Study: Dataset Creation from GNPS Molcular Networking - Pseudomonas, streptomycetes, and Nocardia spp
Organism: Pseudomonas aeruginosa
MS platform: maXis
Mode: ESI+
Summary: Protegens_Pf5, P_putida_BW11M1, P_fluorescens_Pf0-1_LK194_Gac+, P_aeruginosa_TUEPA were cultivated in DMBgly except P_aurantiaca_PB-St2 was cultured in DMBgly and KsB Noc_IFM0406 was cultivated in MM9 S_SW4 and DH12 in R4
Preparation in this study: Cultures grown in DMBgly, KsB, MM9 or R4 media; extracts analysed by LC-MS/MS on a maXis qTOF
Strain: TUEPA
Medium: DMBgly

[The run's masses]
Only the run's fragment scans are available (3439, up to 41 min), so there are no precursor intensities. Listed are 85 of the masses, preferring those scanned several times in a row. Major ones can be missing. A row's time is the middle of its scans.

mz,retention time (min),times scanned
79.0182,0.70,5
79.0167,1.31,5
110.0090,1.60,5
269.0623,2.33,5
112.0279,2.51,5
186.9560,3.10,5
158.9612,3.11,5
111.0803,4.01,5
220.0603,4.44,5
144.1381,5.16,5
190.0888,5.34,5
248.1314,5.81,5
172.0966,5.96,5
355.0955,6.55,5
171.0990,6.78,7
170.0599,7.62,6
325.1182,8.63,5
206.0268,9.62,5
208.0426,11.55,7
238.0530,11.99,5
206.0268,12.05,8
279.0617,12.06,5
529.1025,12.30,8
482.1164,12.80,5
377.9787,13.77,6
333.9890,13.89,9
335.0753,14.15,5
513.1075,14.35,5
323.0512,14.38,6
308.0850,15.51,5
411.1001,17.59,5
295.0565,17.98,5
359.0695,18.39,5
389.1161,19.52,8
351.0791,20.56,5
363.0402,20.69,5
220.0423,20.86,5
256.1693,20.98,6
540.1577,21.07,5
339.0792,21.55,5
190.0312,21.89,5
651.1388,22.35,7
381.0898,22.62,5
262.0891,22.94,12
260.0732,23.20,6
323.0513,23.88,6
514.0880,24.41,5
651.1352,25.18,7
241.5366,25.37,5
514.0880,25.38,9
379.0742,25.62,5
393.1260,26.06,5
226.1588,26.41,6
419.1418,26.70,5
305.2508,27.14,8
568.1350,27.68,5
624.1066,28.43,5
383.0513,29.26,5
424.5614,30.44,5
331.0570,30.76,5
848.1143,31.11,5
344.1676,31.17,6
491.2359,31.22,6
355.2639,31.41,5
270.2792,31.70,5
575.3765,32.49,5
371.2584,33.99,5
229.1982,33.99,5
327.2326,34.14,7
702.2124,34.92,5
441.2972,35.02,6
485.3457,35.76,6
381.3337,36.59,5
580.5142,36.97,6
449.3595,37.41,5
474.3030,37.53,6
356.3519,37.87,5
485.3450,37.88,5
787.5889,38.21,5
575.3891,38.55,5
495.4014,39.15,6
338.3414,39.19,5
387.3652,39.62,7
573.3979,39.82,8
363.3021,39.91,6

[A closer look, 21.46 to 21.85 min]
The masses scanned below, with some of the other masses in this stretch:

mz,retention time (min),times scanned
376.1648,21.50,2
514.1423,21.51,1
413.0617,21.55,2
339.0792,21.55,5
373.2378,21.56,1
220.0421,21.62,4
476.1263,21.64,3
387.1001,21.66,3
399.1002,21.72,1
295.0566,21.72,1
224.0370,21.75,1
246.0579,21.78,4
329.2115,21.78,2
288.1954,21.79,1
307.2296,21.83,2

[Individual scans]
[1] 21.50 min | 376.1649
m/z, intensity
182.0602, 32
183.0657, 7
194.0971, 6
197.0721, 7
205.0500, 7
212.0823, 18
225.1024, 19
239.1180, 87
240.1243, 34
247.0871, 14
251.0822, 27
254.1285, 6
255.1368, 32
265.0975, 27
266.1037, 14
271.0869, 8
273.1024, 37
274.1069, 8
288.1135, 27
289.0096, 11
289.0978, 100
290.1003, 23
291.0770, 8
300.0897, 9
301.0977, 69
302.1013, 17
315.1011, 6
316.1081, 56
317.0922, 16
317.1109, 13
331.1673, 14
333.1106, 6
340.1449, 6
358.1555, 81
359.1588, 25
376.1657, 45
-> Best ion formula, uncertain: C22H22N3O3+. Confidence 0.67.
Annotated peaks: 182.0602 = C12H8NO+ | 194.0971 = C14H12N+ | 197.0721 = C12H9N2O+ | 212.0823 = C12H10N3O+ | 225.1024 = C14H13N2O+ | 239.1180 = C15H15N2O+ | 247.0871 = C16H11N2O+ | 251.0822 = C15H11N2O2+ | 254.1285 = C15H16N3O+ | 255.1368 = C15H17N3O+• | 265.0975 = C16H13N2O2+ | 271.0869 = C18H11N2O+ | 273.1024 = C18H13N2O+ | 288.1135 = C18H14N3O+ (loss of C4H8O2) | 289.0978 = C18H13N2O2+ (loss of C4H9NO) | 291.0770 = C17H11N2O3+ (loss of C5H11N) | 301.0977 = C19H13N2O2+ (loss of C3H9NO) | 315.1011 = C21H15O3+ (loss of CH7N3) | 316.1081 = C19H14N3O2+ (loss of C3H8O) | 317.0922 = C19H13N2O3+ (loss of C3H9N) | 331.1673 = C21H21N3O+• | 340.1449 = C22H18N3O+ (loss of 2 H2O) | 358.1555 = C22H20N3O2+ (loss of H2O) | 376.1657 = C22H22N3O3+ precursor

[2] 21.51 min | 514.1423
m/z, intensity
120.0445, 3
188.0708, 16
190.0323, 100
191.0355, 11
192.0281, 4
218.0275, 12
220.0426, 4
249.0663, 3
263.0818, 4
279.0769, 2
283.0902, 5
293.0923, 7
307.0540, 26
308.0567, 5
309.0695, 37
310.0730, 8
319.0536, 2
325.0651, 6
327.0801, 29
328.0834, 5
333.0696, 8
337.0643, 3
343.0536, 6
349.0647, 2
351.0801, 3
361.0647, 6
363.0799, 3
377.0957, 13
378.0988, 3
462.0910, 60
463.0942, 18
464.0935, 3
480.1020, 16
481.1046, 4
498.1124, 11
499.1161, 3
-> Formula candidates: C28H24N3O5S+ 0.16.

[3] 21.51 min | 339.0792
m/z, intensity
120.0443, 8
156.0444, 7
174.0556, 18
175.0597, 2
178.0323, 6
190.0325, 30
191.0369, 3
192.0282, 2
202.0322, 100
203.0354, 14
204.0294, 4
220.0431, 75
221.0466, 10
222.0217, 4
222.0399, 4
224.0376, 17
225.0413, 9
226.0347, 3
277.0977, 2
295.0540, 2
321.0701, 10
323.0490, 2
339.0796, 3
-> Likely formula C18H14N2O3S ([M+H]+, ion C18H15N2O3S+). Confidence 0.90.
Annotated peaks: 120.0443 = C7H6NO+ | 156.0444 = C10H6NO+ | 174.0556 = C10H8NO2+ | 178.0323 = C9H8NOS+ | 202.0322 = C11H8NOS+ | 220.0431 = C11H10NO2S+ | 224.0376 = C10H10NO3S+ | 321.0701 = C18H13N2O2S+ (loss of H2O) | 339.0796 = C18H15N2O3S+ precursor

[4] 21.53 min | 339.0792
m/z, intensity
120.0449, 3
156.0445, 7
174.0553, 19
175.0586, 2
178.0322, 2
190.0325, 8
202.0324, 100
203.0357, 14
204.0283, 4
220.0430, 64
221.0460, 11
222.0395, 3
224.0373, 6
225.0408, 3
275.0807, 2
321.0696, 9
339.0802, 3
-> Likely formula C18H14N2O3S ([M+H]+, ion C18H15N2O3S+). Confidence 0.92.
Annotated peaks: 156.0445 = C10H6NO+ | 174.0553 = C10H8NO2+ | 202.0324 = C11H8NOS+ | 220.0430 = C11H10NO2S+ | 224.0373 = C10H10NO3S+ | 321.0696 = C18H13N2O2S+ (loss of H2O) | 339.0802 = C18H15N2O3S+ precursor

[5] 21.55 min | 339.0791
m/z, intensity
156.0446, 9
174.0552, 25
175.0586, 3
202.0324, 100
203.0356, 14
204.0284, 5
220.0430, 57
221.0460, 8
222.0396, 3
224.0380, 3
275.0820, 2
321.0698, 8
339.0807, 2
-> Likely formula C18H14N2O3S ([M+H]+, ion C18H15N2O3S+). Confidence 0.92.
Annotated peaks: 156.0446 = C10H6NO+ | 174.0552 = C10H8NO2+ | 202.0324 = C11H8NOS+ | 220.0430 = C11H10NO2S+ | 321.0698 = C18H13N2O2S+ (loss of H2O) | 339.0807 = C18H15N2O3S+ precursor

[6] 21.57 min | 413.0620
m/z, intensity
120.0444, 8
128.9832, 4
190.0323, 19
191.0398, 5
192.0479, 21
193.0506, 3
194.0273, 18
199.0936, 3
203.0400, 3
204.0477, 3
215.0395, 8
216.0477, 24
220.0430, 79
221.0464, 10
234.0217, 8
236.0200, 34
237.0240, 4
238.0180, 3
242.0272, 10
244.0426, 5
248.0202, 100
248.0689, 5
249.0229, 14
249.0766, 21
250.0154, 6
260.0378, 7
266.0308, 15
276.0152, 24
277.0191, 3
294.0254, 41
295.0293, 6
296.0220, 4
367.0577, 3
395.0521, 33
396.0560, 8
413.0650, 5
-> Likely formula C20H16N2O4S2 ([M+H]+, ion C20H17N2O4S2+). Confidence 0.96.
Annotated peaks: 120.0444 = C7H6NO+ | 192.0479 = C10H10NOS+ | 194.0273 = C9H8NO2S+ | 216.0477 = C12H10NOS+ | 220.0430 = C11H10NO2S+ | 234.0217 = C11H8NO3S+ | 236.0200 = C11H10NOS2+ | 242.0272 = C13H8NO2S+ | 244.0426 = C13H10NO2S+ | 248.0202 = C12H10NOS2+ | 260.0378 = C13H10NO3S+ | 266.0308 = C12H12NO2S2+ | 276.0152 = C13H10NO2S2+ | 294.0254 = C13H12NO3S2+ | 395.0521 = C20H15N2O3S2+ (loss of H2O) | 413.0650 = C20H17N2O4S2+ precursor

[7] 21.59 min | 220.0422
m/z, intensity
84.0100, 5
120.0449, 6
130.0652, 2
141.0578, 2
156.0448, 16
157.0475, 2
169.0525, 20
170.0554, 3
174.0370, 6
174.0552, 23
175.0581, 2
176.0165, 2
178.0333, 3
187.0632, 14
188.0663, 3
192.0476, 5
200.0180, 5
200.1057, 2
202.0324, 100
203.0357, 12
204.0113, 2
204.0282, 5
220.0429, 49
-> Ion formula C11H10NO2S+; adduct and structure open. Confidence 0.98.
Annotated peaks: 120.0449 = C7H6NO+ (loss of C4H4OS) | 156.0448 = C10H6NO+ (loss of CH4OS) | 169.0525 = C11H7NO+• | 174.0370 = C10H8NS+ (loss of CH2O2) | 174.0552 = C10H8NO2+ (loss of CH2S) | 187.0632 = C11H9NO2+• | 192.0476 = C10H10NOS+ (loss of CO) | 202.0324 = C11H8NOS+ (loss of H2O) | 220.0429 = C11H10NO2S+ precursor

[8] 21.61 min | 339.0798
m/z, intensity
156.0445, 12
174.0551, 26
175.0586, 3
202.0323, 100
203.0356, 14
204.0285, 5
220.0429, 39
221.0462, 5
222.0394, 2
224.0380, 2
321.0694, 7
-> Likely formula C18H14N2O3S ([M+H]+, ion C18H15N2O3S+). Confidence 0.92. Class: Benzene and substituted derivatives.
Annotated peaks: 156.0445 = C10H6NO+ | 174.0551 = C10H8NO2+ | 202.0323 = C11H8NOS+ | 220.0429 = C11H10NO2S+ | 321.0694 = C18H13N2O2S+ (loss of H2O)

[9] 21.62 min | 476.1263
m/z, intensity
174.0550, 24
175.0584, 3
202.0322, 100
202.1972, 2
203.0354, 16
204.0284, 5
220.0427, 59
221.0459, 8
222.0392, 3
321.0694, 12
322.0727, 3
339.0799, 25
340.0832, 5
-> Formula candidates: C25H22N3O5S+ 0.35.

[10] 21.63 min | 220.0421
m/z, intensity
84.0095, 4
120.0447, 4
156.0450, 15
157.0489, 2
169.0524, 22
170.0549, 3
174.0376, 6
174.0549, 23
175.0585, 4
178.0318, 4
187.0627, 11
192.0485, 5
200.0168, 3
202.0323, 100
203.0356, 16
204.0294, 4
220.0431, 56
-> Ion formula C11H10NO2S+; adduct and structure open. Confidence 0.98.
Annotated peaks: 120.0447 = C7H6NO+ (loss of C4H4OS) | 156.0450 = C10H6NO+ (loss of CH4OS) | 169.0524 = C11H7NO+• | 174.0376 = C10H8NS+ (loss of CH2O2) | 174.0549 = C10H8NO2+ (loss of CH2S) | 178.0318 = C9H8NOS+ (loss of C2H2O) | 187.0627 = C11H9NO2+• | 192.0485 = C10H10NOS+ (loss of CO) | 202.0323 = C11H8NOS+ (loss of H2O) | 220.0431 = C11H10NO2S+ precursor

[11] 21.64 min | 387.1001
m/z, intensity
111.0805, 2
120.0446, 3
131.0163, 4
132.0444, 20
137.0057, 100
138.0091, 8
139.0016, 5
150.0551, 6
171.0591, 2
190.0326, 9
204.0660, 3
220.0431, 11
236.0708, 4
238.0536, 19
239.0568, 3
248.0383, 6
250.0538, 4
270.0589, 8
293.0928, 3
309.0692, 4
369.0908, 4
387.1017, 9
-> Likely formula C19H18N2O5S ([M+H]+, ion C19H19N2O5S+). Confidence 0.79.
Annotated peaks: 131.0163 = C5H7O2S+ | 132.0444 = C8H6NO+ | 137.0057 = C7H5OS+ | 150.0551 = C8H8NO2+ | 220.0431 = C11H10NO2S+ | 238.0536 = C11H12NO3S+ | 248.0383 = C12H10NO3S+ | 270.0589 = C15H12NO2S+ | 309.0692 = C17H13N2O2S+ (loss of C2H6O3) | 387.1017 = C19H19N2O5S+ precursor

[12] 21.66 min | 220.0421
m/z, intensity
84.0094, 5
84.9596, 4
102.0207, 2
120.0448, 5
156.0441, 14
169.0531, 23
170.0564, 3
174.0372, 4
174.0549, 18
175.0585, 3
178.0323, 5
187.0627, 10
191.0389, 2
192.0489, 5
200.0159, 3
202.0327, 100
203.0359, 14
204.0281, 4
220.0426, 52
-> Ion formula C11H10NO2S+; adduct and structure open. Confidence 0.98.
Annotated peaks: 120.0448 = C7H6NO+ (loss of C4H4OS) | 156.0441 = C10H6NO+ (loss of CH4OS) | 169.0531 = C11H7NO+• | 174.0549 = C10H8NO2+ (loss of CH2S) | 178.0323 = C9H8NOS+ (loss of C2H2O) | 187.0627 = C11H9NO2+• | 192.0489 = C10H10NOS+ (loss of CO) | 202.0327 = C11H8NOS+ (loss of H2O) | 220.0426 = C11H10NO2S+ precursor

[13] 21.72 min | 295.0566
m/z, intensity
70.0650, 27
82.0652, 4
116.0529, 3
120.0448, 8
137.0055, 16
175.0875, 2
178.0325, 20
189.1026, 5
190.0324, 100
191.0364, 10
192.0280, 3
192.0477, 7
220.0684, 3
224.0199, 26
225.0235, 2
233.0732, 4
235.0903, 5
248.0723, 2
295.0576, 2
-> Likely formula C13H14N2O2S2 ([M+H]+, ion C13H15N2O2S2+). Confidence 0.83.
Annotated peaks: 70.0650 = C4H8N+ | 120.0448 = C7H6NO+ | 137.0055 = C7H5OS+ | 178.0325 = C9H8NOS+ | 189.1026 = C11H13N2O+ | 192.0477 = C10H10NOS+ | 224.0199 = C10H10NOS2+ (loss of C3H5NO) | 235.0903 = C12H15N2OS+ (loss of COS) | 295.0576 = C13H15N2O2S2+ precursor

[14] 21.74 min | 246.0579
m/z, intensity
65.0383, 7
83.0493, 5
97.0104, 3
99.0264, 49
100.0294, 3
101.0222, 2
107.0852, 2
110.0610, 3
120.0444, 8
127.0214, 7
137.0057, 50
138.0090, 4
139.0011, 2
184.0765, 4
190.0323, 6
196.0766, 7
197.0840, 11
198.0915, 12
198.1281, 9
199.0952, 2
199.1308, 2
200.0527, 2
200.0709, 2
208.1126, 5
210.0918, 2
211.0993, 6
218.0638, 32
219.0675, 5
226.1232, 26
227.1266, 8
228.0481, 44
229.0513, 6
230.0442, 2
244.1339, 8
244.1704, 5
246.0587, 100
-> Likely formula C13H11NO2S ([M+H]+, ion C13H12NO2S+). Confidence 0.91.
Annotated peaks: 65.0383 = C5H5+ | 83.0493 = C5H7O+ | 97.0104 = C5H5S+ | 99.0264 = C5H7S+ | 110.0610 = C6H8NO+ | 120.0444 = C7H6NO+ | 127.0214 = C6H7OS+ | 137.0057 = C7H5OS+ | 184.0765 = C12H10NO+ (loss of CH2OS) | 196.0766 = C13H10NO+ (loss of H2OS) | 197.0840 = C13H11NO+• | 198.0915 = C13H12NO+ (loss of OS) | 200.0527 = C12H10NS+ (loss of CH2O2) | 200.0709 = C12H10NO2+ (loss of CH2S) | 218.0638 = C12H12NOS+ (loss of CO) | 228.0481 = C13H10NOS+ (loss of H2O) | 246.0587 = C13H12NO2S+ precursor

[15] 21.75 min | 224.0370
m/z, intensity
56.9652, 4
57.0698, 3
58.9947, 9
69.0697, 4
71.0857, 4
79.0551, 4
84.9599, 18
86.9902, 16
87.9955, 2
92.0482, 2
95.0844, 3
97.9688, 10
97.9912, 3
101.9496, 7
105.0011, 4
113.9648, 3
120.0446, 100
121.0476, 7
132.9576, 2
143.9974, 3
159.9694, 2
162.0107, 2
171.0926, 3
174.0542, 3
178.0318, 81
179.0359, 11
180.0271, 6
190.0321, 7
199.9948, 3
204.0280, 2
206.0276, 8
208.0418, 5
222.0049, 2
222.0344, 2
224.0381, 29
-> C10H9NO3S, [M+H]+: Dihydroaeruginoic acid or an isomer (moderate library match). O=C(O)C1CSC(c2ccccc2O)=N1.
Annotated peaks: 58.9947 = C2H3S+ | 86.9902 = C3H3OS+ | 105.0011 = C3H5O2S+ | 120.0446 = C7H6NO+ | 178.0318 = C9H8NOS+ (loss of CH2O2)

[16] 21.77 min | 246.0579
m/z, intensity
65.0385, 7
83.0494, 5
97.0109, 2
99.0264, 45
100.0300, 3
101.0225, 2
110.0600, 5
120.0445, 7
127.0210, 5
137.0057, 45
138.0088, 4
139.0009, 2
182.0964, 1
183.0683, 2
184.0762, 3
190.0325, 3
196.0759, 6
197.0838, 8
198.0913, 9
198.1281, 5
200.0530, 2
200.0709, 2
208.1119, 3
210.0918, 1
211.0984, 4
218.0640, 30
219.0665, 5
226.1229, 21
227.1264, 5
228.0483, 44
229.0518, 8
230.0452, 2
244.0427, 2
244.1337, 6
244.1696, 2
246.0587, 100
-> Likely formula C13H11NO2S ([M+H]+, ion C13H12NO2S+). Confidence 0.91.
Annotated peaks: 65.0385 = C5H5+ | 83.0494 = C5H7O+ | 97.0109 = C5H5S+ | 99.0264 = C5H7S+ | 110.0600 = C6H8NO+ | 120.0445 = C7H6NO+ | 127.0210 = C6H7OS+ | 137.0057 = C7H5OS+ | 184.0762 = C12H10NO+ (loss of CH2OS) | 196.0759 = C13H10NO+ (loss of H2OS) | 197.0838 = C13H11NO+• | 198.0913 = C13H12NO+ (loss of OS) | 218.0640 = C12H12NOS+ (loss of CO) | 228.0483 = C13H10NOS+ (loss of H2O) | 246.0587 = C13H12NO2S+ precursor

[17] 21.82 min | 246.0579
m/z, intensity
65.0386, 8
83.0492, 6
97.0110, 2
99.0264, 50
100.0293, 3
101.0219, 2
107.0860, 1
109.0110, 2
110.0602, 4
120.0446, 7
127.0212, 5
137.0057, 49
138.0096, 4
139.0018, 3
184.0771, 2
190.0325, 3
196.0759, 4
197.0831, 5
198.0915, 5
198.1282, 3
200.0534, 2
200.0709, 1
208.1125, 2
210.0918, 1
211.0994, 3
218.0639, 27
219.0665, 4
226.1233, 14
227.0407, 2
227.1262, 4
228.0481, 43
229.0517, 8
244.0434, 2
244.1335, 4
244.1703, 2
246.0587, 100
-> Ion formula C13H12NO2S+; adduct and structure open. Confidence 1.00.
Annotated peaks: 65.0386 = C5H5+ | 83.0492 = C5H7O+ | 99.0264 = C5H7S+ | 110.0602 = C6H8NO+ | 120.0446 = C7H6NO+ | 127.0212 = C6H7OS+ | 137.0057 = C7H5OS+ | 196.0759 = C13H10NO+ (loss of H2OS) | 197.0831 = C13H11NO+• | 198.0915 = C13H12NO+ (loss of OS) | 218.0639 = C12H12NOS+ (loss of CO) | 228.0481 = C13H10NOS+ (loss of H2O) | 246.0587 = C13H12NO2S+ precursor

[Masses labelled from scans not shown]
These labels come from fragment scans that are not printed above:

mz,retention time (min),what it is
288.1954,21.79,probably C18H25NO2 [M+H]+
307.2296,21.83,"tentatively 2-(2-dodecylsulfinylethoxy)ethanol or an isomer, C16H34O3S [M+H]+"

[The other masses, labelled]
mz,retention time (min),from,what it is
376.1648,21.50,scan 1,tentatively C22H22N3O3+
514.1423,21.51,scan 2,unlabelled
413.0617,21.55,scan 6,probably C20H16N2O4S2 [M+H]+
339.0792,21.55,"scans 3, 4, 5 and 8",probably C18H14N2O3S [M+H]+
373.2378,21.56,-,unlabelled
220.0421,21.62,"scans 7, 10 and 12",C11H10NO2S+
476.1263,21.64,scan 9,unlabelled
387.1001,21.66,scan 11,probably C19H18N2O5S [M+H]+
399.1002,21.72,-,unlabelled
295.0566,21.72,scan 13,probably C13H14N2O2S2 [M+H]+
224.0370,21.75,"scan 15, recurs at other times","tentatively Dihydroaeruginoic acid or an isomer, C10H9NO3S [M+H]+ (perhaps background, or a peak's tail)"
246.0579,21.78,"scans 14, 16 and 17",probably C13H11NO2S [M+H]+
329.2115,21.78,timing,probably [M+Na]+ of the molecule that gives 307.2296 (tentatively 2-(2-dodecylsulfinylethoxy)ethanol or an isomer)

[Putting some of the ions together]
- At 21.83 min, 2 masses probably come from one molecule, tentatively 2-(2-dodecylsulfinylethoxy)ethanol or an isomer (C16H34O3S): 307.2296 [M+H]+ and 329.2115 [M+Na]+.